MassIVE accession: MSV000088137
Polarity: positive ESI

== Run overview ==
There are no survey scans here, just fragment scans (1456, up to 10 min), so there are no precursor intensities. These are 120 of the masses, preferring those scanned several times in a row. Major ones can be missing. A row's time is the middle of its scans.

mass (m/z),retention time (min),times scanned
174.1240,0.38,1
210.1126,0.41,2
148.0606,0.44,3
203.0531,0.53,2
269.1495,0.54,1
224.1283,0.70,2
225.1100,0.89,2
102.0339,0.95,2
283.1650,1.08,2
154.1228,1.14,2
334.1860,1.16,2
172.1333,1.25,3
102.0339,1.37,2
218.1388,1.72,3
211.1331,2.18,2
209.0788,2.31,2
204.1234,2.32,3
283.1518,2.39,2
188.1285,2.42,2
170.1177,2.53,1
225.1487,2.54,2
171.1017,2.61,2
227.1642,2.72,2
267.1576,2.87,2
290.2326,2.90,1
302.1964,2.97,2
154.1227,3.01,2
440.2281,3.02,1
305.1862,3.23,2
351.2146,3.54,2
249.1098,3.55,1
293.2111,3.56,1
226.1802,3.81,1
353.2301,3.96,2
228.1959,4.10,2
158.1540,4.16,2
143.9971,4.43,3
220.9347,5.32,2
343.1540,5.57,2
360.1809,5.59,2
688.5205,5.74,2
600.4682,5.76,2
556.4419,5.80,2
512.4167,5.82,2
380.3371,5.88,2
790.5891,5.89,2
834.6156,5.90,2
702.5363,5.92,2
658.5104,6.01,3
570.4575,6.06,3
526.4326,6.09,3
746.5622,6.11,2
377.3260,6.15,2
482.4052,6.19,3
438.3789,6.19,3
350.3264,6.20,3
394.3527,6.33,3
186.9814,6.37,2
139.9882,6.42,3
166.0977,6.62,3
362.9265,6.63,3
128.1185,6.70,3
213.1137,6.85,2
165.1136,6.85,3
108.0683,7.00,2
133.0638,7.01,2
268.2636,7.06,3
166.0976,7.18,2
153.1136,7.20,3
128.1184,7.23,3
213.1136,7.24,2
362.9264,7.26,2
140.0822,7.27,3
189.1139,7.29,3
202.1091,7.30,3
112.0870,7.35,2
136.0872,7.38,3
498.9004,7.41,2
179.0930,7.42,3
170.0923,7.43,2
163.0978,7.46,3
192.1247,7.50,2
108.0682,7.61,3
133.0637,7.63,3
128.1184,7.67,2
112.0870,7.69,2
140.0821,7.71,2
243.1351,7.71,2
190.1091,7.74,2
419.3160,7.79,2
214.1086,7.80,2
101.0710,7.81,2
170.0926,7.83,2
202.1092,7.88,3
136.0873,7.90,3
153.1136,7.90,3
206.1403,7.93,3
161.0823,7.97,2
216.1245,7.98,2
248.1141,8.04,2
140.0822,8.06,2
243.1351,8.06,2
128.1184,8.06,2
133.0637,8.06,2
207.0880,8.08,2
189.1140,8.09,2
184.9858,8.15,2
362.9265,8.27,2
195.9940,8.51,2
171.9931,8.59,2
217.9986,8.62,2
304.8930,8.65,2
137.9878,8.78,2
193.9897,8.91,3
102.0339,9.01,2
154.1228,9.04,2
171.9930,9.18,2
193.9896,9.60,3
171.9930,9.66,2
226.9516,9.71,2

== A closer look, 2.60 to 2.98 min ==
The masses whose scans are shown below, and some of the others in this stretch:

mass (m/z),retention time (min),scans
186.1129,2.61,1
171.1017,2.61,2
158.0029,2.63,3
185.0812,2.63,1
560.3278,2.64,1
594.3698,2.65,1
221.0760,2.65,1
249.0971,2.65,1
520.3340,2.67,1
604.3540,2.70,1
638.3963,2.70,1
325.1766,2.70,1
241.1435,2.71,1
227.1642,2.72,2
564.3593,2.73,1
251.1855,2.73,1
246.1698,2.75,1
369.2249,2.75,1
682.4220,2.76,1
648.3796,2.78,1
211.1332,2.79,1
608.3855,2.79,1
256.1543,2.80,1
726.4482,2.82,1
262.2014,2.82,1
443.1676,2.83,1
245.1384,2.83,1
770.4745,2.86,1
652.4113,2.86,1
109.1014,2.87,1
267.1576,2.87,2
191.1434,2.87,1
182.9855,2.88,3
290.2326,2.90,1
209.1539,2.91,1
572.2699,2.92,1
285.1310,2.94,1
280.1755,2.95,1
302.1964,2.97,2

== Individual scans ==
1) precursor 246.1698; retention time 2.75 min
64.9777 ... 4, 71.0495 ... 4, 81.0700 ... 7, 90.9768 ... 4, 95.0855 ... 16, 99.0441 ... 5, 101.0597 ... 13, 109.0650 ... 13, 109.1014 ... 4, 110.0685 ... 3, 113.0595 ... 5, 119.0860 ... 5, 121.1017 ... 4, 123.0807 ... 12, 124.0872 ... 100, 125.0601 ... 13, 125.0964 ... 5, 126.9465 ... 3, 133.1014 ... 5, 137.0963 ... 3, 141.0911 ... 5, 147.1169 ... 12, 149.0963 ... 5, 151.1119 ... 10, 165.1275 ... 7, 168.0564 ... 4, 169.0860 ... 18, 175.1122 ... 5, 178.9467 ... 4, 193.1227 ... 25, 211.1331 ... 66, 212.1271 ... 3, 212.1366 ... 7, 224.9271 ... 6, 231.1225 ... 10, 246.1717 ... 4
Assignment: Likely formula C12H20O4 ([M+NH4]+, ion C12H24NO4+).
Peak assignments: 81.0700 C6H9+ | 95.0855 C7H11+ | 99.0441 C5H7O2+ | 101.0597 C5H9O2+ | 109.0650 C7H9O+ | 109.1014 C8H13+ | 113.0595 C6H9O2+ | 119.0860 C9H11+ | 123.0807 C8H11O+ | 125.0601 C7H9O2+ | 125.0964 C8H13O+ | 133.1014 C10H13+ | 141.0911 C8H13O2+ | 147.1169 C11H15+ | 149.0963 C10H13O+ | 151.1119 C10H15O+ | 165.1275 C11H17O+ | 169.0860 C9H13O3+ | 175.1122 C12H15O+ | 193.1227 C12H17O2+ loss of 2 H2O + NH3 | 211.1331 C12H19O3+ loss of H2O + NH3 | 246.1717 precursor

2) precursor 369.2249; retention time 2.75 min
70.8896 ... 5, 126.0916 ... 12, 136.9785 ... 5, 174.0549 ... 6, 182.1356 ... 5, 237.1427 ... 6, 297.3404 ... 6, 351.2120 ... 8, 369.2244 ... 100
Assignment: Tentative composition C18H34NaO6+. A better scan would help confirm this.

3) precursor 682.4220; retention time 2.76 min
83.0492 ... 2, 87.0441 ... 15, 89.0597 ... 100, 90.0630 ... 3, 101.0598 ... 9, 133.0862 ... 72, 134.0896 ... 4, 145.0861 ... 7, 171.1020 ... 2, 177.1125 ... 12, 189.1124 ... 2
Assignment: Likely formula C29H60O16 ([M+NH4]+, ion C29H64NO16+).
Peak assignments: 87.0441 C4H7O2+ | 89.0597 C4H9O2+ | 101.0598 C5H9O2+ | 133.0862 C6H13O3+ | 145.0861 C7H13O3+ | 177.1125 C8H17O4+
Candidates for C29H60O16 [M+NH4]+, with the chance of each: OCCOCCOCCOCCOCCOCCOCCOCC(O)COCCOCCOCCOCCOCCOCCO (in silico): 0.09 | COC(O)COCCOCCOCCOCCOCCOCCOCCOCCOCCOCCOCCOCCOCCO: 0.05 | OCCOCCOCCOCCOCCOCCOCC(O)CC(O)COCCOCCOCCOCCOCCOCCO (in silico): 0.03 | something else: 0.83

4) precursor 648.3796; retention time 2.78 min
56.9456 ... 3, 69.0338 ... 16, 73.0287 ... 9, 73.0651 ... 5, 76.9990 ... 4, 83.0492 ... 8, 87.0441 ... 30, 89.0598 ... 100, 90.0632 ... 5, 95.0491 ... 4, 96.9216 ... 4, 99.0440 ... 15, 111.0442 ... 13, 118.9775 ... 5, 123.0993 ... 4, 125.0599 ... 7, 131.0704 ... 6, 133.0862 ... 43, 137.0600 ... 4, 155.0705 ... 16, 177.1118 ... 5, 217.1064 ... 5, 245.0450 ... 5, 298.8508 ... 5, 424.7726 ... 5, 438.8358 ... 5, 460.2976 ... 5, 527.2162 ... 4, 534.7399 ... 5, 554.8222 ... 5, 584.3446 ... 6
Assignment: Likely formula C28H54O15 ([M+NH4]+, ion C28H58NO15+).
Peak assignments: 69.0338 C4H5O+ | 73.0287 C3H5O2+ | 73.0651 C4H9O+ | 83.0492 C5H7O+ | 87.0441 C4H7O2+ | 89.0598 C4H9O2+ | 95.0491 C6H7O+ | 99.0440 C5H7O2+ | 111.0442 C6H7O2+ | 125.0599 C7H9O2+ | 131.0704 C6H11O3+ | 133.0862 C6H13O3+ | 137.0600 C8H9O2+ | 155.0705 C8H11O3+ | 177.1118 C8H17O4+ | 217.1064 C10H17O5+ | 245.0450 C13H9O5+

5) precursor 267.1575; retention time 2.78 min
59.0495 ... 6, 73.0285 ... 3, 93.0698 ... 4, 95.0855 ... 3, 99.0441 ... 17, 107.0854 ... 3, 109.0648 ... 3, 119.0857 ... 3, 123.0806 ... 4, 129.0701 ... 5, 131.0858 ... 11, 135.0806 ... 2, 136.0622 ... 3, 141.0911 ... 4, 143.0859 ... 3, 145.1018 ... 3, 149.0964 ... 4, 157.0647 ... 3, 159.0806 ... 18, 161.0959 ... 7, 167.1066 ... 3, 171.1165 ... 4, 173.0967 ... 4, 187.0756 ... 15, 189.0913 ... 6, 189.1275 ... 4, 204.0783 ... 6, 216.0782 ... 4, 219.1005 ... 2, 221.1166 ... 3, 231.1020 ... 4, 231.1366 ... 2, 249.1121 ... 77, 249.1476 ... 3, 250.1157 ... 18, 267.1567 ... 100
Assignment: Small ions: 161.0959 C11H13O+, 149.0964 C10H13O+, 141.0911 C8H13O2+, 131.0858 C10H11+, 123.0806 C8H11O+, 99.0441 C5H7O2+, 59.0495 C3H7O+. No formula scored well. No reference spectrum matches.

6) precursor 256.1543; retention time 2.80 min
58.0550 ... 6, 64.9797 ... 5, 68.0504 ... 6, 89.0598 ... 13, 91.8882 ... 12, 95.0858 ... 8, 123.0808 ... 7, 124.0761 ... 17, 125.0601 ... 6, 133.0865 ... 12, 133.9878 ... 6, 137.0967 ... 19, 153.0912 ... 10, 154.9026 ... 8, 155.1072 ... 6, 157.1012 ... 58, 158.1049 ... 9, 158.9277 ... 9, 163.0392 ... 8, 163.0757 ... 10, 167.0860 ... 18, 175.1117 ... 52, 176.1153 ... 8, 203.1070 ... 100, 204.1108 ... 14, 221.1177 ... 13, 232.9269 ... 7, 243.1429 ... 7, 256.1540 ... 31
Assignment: Likely formula C13H18O4 ([M+NH4]+, ion C13H22NO4+).
Peak assignments: 89.0598 C4H9O2+ | 95.0858 C7H11+ | 123.0808 C8H11O+ | 125.0601 C7H9O2+ | 133.0865 C6H13O3+ | 137.0967 C9H13O+ | 153.0912 C9H13O2+ | 155.1072 C9H15O2+ | 157.1012 C12H13+ | 163.0757 C10H11O2+ | 167.0860 C13H11+ | 175.1117 C12H15O+ | 203.1070 C13H15O2+ loss of 2 H2O + NH3 | 221.1177 C13H17O3+ loss of H2O + NH3 | 256.1540 precursor

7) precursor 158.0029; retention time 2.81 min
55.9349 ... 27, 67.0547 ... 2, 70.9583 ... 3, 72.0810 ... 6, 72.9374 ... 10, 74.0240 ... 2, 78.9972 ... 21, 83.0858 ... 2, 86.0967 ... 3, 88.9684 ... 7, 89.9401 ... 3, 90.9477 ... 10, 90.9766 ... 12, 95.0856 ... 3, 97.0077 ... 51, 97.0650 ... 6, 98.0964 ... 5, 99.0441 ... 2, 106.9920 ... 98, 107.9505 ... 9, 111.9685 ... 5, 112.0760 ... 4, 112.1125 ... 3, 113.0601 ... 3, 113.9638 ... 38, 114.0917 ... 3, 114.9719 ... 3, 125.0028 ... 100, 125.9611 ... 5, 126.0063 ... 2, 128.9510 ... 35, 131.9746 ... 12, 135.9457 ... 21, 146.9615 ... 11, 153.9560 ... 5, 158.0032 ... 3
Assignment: Likely iron adduct ion: FeC5H10O2+. A better scan would help confirm this.

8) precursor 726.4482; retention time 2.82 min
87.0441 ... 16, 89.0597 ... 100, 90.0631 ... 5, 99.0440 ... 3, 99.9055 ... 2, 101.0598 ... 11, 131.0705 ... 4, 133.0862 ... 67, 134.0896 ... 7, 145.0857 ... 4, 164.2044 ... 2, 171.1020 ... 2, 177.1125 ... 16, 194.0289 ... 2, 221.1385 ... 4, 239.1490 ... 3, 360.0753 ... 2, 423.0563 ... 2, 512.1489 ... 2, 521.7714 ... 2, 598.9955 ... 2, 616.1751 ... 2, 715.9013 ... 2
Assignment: Likely formula C31H64O17 ([M+NH4]+, ion C31H68NO17+). Class: Glycerolipids.
Peak assignments: 87.0441 C4H7O2+ | 89.0597 C4H9O2+ | 101.0598 C5H9O2+ | 131.0705 C6H11O3+ | 133.0862 C6H13O3+ | 145.0857 C7H13O3+ | 177.1125 C8H17O4+ | 221.1385 C10H21O5+
Candidates for C31H64O17 [M+NH4]+, with the chance of each: OCCOCCOCCOCCOCCOCCOCCOCC(O)COCCOCCOCCOCCOCCOCCOCCO (in silico): 0.07 | OCCOCCOCCOCCOCCOCCOCCOCCOCC(O)COCCOCCOCCOCCOCCOCCO (in silico): 0.03 | something else: 0.90

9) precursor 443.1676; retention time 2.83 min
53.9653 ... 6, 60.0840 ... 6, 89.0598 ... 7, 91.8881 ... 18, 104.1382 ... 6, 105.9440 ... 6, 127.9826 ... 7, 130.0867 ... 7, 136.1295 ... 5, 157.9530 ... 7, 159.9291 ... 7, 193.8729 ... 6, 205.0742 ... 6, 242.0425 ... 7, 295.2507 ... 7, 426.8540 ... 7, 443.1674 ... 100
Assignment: Tentative composition C22H28NaO8+. A better scan would help confirm this.

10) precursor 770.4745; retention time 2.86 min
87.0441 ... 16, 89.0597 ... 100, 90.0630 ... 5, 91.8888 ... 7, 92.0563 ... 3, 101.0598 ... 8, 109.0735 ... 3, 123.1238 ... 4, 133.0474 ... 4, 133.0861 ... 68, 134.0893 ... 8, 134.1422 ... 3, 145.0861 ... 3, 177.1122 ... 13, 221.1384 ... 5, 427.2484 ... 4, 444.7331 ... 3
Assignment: Likely formula C33H68O18 ([M+NH4]+, ion C33H72NO18+).
Peak assignments: 87.0441 C4H7O2+ | 89.0597 C4H9O2+ | 101.0598 C5H9O2+ | 133.0861 C6H13O3+ | 177.1122 C8H17O4+ | 221.1384 C10H21O5+
Candidates for C33H68O18 [M+NH4]+, with the chance of each: OCCOCCOCCOCCOCCOCC(COCCOCCOCCOCCOCCO)OCCOCCOCCOCCOCCO: 0.13 | something else: 0.87

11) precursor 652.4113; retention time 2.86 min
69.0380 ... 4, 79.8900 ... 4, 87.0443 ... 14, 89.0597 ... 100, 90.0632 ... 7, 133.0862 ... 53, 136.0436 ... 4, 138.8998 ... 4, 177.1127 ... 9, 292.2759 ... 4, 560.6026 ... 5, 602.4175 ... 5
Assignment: Likely HO-PEG14-OH, OCCOCCOCCOCCOCCOCCOCCOCCOCCOCCOCCOCCOCCOCCO (C28H58O15, [M+NH4]+). Class: Organooxygen compounds.
Peak assignments: 87.0443 C4H7O2+ | 89.0597 C4H9O2+ (*CCOCCO) | 133.0862 C6H13O3+ (*CCOCCOCCO) | 177.1127 C8H17O4+ (*CCOCCOCCOCCO)
Candidates for C28H58O15 [M+NH4]+, with the chance of each: HO-PEG14-OH, OCCOCCOCCOCCOCCOCCOCCOCCOCCOCCOCCOCCOCCOCCO: 0.84 | something else: 0.16

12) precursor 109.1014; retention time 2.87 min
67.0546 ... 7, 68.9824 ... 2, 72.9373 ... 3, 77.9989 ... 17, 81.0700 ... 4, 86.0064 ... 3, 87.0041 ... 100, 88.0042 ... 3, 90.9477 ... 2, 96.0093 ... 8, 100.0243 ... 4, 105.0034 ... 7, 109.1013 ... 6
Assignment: The ion is C8H13+. A better scan would help confirm this. Some main peaks are unassigned, so the spectrum may be mixed.

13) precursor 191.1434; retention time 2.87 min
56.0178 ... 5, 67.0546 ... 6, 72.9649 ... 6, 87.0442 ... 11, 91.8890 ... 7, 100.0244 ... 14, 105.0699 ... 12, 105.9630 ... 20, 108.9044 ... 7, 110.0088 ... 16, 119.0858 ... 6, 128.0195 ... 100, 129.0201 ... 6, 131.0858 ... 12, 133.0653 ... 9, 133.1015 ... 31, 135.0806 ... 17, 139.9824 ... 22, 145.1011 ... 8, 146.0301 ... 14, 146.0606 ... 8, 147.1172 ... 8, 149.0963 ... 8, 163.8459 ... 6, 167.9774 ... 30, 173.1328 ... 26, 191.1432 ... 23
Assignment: The ion is C13H19O+. Some main peaks are unassigned, so the spectrum may be mixed.

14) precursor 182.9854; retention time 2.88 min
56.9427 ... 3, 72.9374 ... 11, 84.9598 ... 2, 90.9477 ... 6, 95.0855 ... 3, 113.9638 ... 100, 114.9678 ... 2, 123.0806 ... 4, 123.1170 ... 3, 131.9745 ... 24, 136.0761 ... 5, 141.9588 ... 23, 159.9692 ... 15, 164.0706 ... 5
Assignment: Likely inorganic or metal-containing ion.

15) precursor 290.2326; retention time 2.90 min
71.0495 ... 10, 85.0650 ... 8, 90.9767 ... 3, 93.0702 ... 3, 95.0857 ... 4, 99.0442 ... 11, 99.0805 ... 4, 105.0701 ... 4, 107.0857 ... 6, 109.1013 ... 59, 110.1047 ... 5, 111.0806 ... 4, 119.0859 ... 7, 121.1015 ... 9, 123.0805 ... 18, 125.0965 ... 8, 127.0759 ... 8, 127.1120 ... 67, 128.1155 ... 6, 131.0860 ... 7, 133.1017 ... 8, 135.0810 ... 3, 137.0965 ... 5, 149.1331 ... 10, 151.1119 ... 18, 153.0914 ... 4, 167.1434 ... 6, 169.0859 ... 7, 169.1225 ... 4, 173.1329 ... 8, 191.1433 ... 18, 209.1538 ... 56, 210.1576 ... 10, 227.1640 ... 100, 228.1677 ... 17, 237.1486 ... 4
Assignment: Likely formula C15H28O4 ([M+NH4]+, ion C15H32NO4+).
Peak assignments: 71.0495 C4H7O+ | 85.0650 C5H9O+ | 95.0857 C7H11+ | 99.0442 C5H7O2+ | 107.0857 C8H11+ | 109.1013 C8H13+ | 111.0806 C7H11O+ | 119.0859 C9H11+ | 121.1015 C9H13+ | 123.0805 C8H11O+ | 125.0965 C8H13O+ | 127.0759 C7H11O2+ | 127.1120 C8H15O+ | 131.0860 C10H11+ | 133.1017 C10H13+ | 137.0965 C9H13O+ | 149.1331 C11H17+ | 151.1119 C10H15O+ | 153.0914 C9H13O2+ | 173.1329 C13H17+ | 191.1433 C13H19O+ | 209.1538 C13H21O2+ | 227.1640 C13H23O3+

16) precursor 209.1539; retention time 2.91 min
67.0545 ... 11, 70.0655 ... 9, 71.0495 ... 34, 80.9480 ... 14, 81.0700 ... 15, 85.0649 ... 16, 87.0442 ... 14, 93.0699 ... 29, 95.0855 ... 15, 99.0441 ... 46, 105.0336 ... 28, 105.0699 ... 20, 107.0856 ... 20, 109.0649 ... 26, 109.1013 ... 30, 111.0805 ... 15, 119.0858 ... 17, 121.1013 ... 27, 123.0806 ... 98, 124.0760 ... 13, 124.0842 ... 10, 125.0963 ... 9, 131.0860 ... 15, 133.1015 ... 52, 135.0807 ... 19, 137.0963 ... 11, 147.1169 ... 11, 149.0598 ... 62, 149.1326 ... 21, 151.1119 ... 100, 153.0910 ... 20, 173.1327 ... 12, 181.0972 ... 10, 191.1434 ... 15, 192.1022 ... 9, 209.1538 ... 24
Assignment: Likely formula C13H20O2 ([M+H]+, ion C13H21O2+).
Peak assignments: 67.0545 C5H7+ | 71.0495 C4H7O+ | 81.0700 C6H9+ | 85.0649 C5H9O+ | 87.0442 C4H7O2+ | 93.0699 C7H9+ | 95.0855 C7H11+ | 99.0441 C5H7O2+ | 105.0336 C7H5O+ | 105.0699 C8H9+ | 107.0856 C8H11+ | 109.0649 C7H9O+ | 109.1013 C8H13+ | 111.0805 C7H11O+ loss of C6H10O | 119.0858 C9H11+ loss of C4H10O2 | 121.1013 C9H13+ loss of C4H8O2 | 123.0806 C8H11O+ loss of C5H10O | 125.0963 C8H13O+ loss of C5H8O | 131.0860 C10H11+ | 133.1015 C10H13+ loss of C3H8O2 | 135.0807 C9H11O+ loss of C4H10O | 137.0963 C9H13O+ loss of C4H8O | 147.1169 C11H15+ loss of C2H6O2 | 149.1326 C11H17+ loss of C2H4O2 | 151.1119 C10H15O+ loss of C3H6O | 153.0910 C9H13O2+ loss of C4H8 | 173.1327 C13H17+ loss of 2 H2O | 191.1434 C13H19O+ loss of H2O | 209.1538 precursor
Candidates for C13H20O2 [M+H]+, with the chance of each: CC(=O)C=CC12OC1(C)CCCC2(C)C: 0.22 | 3,5,5-trimethyl-4-(3-oxobutyl)cyclohex-2-en-1-one, CC(=O)CCC1C(C)=CC(=O)CC1(C)C: 0.09 | something else: 0.69

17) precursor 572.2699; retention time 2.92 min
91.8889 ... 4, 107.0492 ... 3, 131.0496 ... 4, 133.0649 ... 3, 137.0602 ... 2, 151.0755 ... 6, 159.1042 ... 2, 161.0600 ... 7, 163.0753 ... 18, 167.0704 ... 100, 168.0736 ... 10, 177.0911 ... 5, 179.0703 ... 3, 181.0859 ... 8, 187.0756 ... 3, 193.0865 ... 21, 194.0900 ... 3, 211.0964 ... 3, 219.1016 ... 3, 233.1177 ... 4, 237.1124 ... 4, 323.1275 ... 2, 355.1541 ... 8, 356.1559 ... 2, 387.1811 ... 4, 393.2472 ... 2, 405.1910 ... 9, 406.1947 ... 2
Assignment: [M+NH4]+ of C27H38O12; a weak lead is Ssioriside, COc1cc(CC(CO)C(COC2OCC(O)C(O)C2O)Cc2cc(OC)c(O)c(OC)c2)cc(OC)c1O or something close to it. Class: Lignan glycosides.
Peak assignments: 131.0496 C9H7O+ | 151.0755 C9H11O2+ | 161.0600 C10H9O2+ | 163.0753 C10H11O2+ | 167.0704 C9H11O3+ | 177.0911 C11H13O2+ | 181.0859 C10H13O3+ | 193.0865 C11H13O3+ | 233.1177 C14H17O3+ | 405.1910 C22H29O7+

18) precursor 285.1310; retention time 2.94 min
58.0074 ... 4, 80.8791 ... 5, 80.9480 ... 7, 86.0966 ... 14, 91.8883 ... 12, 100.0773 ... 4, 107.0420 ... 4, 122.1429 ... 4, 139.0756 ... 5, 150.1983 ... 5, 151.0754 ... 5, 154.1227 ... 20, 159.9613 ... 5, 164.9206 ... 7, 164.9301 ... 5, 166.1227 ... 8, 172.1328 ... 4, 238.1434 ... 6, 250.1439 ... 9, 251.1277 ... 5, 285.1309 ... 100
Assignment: Small ions: 166.1227 C10H16NO+, 154.1227 C9H16NO+, 86.0966 C5H12N+. No formula scored well. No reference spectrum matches.

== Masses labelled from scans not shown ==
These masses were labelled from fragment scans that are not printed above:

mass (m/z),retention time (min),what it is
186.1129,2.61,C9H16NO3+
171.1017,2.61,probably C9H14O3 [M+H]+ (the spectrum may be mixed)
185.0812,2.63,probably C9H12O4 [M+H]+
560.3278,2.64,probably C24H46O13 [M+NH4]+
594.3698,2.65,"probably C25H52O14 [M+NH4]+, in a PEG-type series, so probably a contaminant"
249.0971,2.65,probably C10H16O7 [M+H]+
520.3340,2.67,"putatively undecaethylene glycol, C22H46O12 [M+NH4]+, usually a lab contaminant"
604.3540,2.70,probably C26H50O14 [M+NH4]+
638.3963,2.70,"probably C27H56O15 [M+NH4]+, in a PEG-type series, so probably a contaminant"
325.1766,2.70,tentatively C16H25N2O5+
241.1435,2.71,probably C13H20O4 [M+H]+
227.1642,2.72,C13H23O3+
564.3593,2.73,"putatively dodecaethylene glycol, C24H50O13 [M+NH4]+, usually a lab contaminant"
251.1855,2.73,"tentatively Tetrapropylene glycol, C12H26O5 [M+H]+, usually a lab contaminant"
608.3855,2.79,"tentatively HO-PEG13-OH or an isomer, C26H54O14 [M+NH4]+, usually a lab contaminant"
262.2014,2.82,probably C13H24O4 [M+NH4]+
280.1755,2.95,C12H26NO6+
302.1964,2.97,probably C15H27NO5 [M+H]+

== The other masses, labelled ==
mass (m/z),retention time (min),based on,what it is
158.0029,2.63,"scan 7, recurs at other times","probably an iron adduct ion (perhaps background, or a peak's tail)"
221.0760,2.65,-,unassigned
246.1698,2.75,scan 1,probably C12H20O4 [M+NH4]+
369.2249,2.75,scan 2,tentatively C18H34NaO6+
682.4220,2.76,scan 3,"probably C29H60O16 [M+NH4]+, in a PEG-type series, so probably a contaminant"
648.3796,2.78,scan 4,probably C28H54O15 [M+NH4]+
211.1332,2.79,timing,probably [M+H-H2O]+ of the molecule that gives 246.1698 (C12H20O4)
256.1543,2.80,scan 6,probably C13H18O4 [M+NH4]+
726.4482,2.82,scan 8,"probably C31H64O17 [M+NH4]+, in a PEG-type series, so probably a contaminant"
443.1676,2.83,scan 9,tentatively C22H28NaO8+
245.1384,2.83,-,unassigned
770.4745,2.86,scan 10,"probably C33H68O18 [M+NH4]+, in a PEG-type series, so probably a contaminant"
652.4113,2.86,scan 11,"likely HO-PEG14-OH, C28H58O15 [M+NH4]+, usually a lab contaminant"
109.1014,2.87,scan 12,probably C8H13+ (the spectrum may be mixed)
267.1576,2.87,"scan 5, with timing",probably [M+Na]+ of the molecule that gives 262.2014 (C13H24O4)
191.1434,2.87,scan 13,probably C13H19O+ (the spectrum may be mixed)
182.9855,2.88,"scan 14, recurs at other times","probably an inorganic or metal-containing ion (perhaps background, or a peak's tail)"
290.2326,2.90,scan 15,probably C15H28O4 [M+NH4]+
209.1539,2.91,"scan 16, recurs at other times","probably C13H20O2 [M+H]+ (perhaps background, or a peak's tail)"
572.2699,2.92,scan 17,"tentatively Ssioriside or an isomer, C27H38O12 [M+NH4]+"
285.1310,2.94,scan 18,unassigned

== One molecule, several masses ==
- At 2.75 min, 2 masses probably come from one molecule, C12H20O4: 246.1698 [M+NH4]+ and 211.1332 [M+H-H2O]+.
- At 2.82 min, 2 masses probably come from one molecule, C13H24O4: 262.2014 [M+NH4]+ and 267.1576 [M+Na]+.